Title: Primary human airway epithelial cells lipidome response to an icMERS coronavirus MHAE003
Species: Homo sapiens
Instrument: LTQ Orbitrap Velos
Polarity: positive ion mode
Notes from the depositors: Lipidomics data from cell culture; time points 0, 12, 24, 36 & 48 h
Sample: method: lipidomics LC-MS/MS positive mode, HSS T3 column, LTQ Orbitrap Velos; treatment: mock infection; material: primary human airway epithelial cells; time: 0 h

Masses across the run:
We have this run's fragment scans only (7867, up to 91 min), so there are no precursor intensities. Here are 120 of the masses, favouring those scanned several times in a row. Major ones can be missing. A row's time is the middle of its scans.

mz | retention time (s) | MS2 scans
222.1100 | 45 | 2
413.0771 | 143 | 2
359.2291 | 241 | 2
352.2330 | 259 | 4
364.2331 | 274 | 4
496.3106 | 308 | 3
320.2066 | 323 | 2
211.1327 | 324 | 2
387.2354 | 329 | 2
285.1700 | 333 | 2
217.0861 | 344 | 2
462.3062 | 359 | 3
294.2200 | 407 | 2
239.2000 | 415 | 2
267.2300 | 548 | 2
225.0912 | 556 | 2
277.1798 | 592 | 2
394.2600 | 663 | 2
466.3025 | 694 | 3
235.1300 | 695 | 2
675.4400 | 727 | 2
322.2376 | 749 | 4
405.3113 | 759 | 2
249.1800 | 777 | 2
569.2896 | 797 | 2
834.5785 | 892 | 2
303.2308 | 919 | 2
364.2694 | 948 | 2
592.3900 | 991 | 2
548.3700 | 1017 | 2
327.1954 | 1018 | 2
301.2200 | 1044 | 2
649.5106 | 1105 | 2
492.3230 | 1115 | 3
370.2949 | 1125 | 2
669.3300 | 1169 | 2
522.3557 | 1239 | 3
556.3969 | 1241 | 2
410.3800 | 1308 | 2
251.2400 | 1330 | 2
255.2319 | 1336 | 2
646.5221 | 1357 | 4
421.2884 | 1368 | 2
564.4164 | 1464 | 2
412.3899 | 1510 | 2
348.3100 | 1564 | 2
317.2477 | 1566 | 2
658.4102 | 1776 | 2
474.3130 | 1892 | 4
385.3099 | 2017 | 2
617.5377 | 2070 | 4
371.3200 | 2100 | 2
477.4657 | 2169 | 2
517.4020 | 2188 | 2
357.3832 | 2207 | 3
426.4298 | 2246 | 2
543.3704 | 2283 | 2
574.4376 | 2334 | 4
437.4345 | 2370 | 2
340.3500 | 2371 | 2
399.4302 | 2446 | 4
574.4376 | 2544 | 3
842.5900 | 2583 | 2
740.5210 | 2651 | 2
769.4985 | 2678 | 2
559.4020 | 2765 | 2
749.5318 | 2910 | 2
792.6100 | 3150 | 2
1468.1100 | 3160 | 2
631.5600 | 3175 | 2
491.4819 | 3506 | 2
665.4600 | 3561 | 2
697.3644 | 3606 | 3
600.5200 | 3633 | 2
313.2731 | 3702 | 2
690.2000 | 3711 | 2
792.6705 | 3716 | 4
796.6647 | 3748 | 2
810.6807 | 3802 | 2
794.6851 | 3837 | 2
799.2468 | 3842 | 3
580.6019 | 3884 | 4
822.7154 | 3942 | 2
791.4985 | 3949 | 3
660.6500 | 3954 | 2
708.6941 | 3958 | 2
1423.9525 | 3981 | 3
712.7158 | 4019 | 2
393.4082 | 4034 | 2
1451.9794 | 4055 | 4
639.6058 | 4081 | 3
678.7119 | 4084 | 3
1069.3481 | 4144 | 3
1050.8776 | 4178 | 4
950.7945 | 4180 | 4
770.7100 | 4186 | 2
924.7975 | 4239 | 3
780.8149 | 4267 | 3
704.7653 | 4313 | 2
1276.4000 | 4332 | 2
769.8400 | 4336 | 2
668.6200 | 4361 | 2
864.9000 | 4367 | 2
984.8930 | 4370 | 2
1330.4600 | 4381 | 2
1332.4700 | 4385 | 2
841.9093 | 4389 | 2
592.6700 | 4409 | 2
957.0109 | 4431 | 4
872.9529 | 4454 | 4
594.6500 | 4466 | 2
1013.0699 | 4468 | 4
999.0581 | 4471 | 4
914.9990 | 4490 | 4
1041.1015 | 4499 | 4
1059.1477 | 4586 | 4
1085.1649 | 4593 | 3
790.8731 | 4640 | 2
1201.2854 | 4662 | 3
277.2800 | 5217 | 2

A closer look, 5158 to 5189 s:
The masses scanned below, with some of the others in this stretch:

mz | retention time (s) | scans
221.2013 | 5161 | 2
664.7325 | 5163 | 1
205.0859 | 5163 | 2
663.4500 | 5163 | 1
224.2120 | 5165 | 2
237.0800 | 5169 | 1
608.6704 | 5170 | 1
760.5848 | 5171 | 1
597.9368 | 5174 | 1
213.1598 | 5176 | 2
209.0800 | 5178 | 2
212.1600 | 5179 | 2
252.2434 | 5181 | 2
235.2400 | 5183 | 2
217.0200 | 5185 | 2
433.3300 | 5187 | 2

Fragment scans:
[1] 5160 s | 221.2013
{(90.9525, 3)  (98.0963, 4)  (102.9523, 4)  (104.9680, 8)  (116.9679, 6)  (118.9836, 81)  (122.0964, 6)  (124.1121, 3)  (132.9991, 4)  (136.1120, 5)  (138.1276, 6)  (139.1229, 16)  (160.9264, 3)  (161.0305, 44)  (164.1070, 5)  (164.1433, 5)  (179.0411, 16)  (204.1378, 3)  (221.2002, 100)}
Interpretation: Best ion formula, uncertain: C14H25N2+. Another ion of the same compound would help confirm this.

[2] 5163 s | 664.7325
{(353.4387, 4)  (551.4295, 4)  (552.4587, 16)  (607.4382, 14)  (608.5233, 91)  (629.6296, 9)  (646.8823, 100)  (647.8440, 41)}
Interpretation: Reads as inorganic or metal-containing ion. Confidence 0.80.

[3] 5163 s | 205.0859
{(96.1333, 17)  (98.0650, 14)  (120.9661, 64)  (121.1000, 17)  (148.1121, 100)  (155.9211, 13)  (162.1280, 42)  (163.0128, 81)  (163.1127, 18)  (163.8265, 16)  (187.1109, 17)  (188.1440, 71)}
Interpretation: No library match. No confident formula.

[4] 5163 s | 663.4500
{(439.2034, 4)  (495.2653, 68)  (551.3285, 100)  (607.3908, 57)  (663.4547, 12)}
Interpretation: [M+H]+ of C42H63O4P, probably Tris(2,4-di-tert-butylphenyl)phosphate, CC(C)(C)c1ccc(OP(=O)(Oc2ccc(C(C)(C)C)cc2C(C)(C)C)Oc2ccc(C(C)(C)C)cc2C(C)(C)C)c(C(C)(C)C)c1. Confidence 0.80. Class: Organic phosphoric acids and derivatives.
Possible structures for C42H63O4P [M+H]+ (probability): 0.80 Tris(2,4-di-tert-butylphenyl)phosphate, CC(C)(C)c1ccc(OP(=O)(Oc2ccc(C(C)(C)C)cc2C(C)(C)C)Oc2ccc(C(C)(C)C)cc2C(C)(C)C)c(C(C)(C)C)c1; 0.04 tris(3,5-ditert-butylphenyl) phosphate, CC(C)(C)c1cc(OP(=O)(Oc2cc(C(C)(C)C)cc(C(C)(C)C)c2)Oc2cc(C(C)(C)C)cc(C(C)(C)C)c2)cc(C(C)(C)C)c1; 0.16 something else
Peak formulas, by exact mass: 495.2653 C30H40O4P+; 551.3285 C34H48O4P+; 607.3908 C38H56O4P+; 663.4547 precursor

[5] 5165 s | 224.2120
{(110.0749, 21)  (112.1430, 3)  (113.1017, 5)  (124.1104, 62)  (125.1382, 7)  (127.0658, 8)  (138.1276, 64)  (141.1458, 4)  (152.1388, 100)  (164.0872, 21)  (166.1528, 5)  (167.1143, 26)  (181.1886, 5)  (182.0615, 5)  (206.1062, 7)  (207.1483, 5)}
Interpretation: Ion formula C13H26N3+; adduct and structure open. A better scan would help confirm this. Some main peaks are unassigned, so the spectrum may be mixed.

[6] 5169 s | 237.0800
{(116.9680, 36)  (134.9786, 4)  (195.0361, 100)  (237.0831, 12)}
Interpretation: Reads as inorganic or metal-containing ion. Confidence 0.93.

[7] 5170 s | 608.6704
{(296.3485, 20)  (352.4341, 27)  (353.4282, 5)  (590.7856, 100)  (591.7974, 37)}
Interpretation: Best ion formula, uncertain: C41H86NO+. A better scan would help confirm this.

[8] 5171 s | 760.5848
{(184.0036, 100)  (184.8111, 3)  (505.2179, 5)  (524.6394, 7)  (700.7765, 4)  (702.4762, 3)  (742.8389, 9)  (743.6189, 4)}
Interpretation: Best ion formula, uncertain: C42H83NO8P+.

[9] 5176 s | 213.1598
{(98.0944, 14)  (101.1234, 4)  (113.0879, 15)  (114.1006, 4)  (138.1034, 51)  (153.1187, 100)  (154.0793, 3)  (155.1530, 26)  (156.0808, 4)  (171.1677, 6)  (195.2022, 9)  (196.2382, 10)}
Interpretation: Ion formula C11H21N2O2+; adduct and structure open. A better scan would help confirm this. Some main peaks are unassigned, so the spectrum may be mixed.

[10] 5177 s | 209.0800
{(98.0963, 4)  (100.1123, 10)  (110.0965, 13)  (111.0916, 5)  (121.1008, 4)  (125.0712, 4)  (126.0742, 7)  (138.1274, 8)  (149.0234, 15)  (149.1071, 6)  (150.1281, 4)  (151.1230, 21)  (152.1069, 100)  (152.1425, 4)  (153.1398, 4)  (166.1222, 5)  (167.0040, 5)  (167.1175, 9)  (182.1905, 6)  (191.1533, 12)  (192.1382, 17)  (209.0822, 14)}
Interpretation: Best ion formula, uncertain: C11H13O4+. A better scan would help confirm this.

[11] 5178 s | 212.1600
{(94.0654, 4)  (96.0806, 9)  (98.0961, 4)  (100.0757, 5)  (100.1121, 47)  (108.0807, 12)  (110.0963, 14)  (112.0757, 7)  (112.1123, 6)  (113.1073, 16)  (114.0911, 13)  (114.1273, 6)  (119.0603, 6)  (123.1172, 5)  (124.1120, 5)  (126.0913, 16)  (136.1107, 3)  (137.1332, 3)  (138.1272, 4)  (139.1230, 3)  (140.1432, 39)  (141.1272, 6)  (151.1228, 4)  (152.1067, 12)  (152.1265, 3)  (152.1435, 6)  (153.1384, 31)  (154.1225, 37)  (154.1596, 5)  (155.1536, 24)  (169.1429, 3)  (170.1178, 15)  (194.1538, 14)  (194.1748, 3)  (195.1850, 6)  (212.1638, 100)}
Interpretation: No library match. No confident formula. Small ions: 137.1332 C10H17+, 114.1273 C7H16N+.

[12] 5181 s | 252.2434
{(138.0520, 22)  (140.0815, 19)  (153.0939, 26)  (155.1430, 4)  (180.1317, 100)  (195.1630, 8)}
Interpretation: Ion formula C15H30N3+; adduct and structure open. A better scan would help confirm this. Some main peaks are unassigned, so the spectrum may be mixed.

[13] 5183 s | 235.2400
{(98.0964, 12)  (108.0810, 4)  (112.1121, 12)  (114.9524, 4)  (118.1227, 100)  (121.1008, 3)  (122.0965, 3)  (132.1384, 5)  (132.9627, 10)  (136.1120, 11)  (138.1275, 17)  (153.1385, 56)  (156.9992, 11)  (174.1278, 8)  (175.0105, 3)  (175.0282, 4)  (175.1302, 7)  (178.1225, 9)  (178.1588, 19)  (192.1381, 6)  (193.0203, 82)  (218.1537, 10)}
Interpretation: The ion at 118.1227 would be the monomer if this is a proton-bound dimer. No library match. No confident formula. Small ions: 118.1227 C6H16NO+.

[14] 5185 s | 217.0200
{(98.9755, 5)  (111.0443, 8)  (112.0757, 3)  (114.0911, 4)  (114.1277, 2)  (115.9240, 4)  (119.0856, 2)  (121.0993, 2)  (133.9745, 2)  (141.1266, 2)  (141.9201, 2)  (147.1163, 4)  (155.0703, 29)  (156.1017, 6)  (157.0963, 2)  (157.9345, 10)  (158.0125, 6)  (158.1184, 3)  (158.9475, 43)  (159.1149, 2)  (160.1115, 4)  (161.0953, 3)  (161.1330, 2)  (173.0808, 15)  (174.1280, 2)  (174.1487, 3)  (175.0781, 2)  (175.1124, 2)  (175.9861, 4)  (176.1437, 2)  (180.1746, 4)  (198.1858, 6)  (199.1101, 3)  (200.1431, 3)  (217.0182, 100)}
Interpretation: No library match. No confident formula.

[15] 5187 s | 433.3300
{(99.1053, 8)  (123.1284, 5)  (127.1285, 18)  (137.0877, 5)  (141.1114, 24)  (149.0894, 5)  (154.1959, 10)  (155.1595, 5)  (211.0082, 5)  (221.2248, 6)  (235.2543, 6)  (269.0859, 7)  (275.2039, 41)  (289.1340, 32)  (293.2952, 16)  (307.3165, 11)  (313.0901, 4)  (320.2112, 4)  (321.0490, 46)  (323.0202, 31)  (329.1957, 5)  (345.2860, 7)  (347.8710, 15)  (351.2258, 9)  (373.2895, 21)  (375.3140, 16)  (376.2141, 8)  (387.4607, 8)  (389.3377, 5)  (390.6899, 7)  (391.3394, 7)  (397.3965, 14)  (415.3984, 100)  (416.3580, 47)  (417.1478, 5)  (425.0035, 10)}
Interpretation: Best ion formula, uncertain: C27H45O4+. Some main peaks are unassigned, so the spectrum may be mixed.

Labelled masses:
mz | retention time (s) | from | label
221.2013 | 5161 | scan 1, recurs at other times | tentatively C14H25N2+ (perhaps background, or a peak's tail)
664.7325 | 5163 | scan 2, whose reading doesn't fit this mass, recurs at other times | unknown (perhaps background, or a peak's tail)
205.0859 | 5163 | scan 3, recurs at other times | unknown (perhaps background, or a peak's tail)
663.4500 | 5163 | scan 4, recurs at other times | likely Tris(2,4-di-tert-butylphenyl)phosphate, C42H63O4P [M+H]+, usually a lab contaminant (perhaps background, or a peak's tail)
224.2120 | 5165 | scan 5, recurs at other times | probably C13H26N3+ (the spectrum may be mixed) (perhaps background, or a peak's tail)
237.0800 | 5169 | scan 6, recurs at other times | probably an inorganic or metal-containing ion (perhaps background, or a peak's tail)
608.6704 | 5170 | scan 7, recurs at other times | tentatively C41H86NO+ (perhaps background, or a peak's tail)
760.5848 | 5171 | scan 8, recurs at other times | tentatively C42H83NO8P+ (perhaps background, or a peak's tail)
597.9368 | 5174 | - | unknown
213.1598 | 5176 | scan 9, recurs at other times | probably C11H21N2O2+ (the spectrum may be mixed) (perhaps background, or a peak's tail)
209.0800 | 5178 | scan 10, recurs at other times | tentatively C11H13O4+ (perhaps background, or a peak's tail)
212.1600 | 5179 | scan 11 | unknown
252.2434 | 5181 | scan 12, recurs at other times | probably C15H30N3+ (the spectrum may be mixed) (perhaps background, or a peak's tail)
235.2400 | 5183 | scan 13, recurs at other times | unknown (perhaps background, or a peak's tail)
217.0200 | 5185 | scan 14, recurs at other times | unknown (perhaps background, or a peak's tail)
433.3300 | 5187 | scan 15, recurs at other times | tentatively C27H45O4+ (the spectrum may be mixed) (perhaps background, or a peak's tail)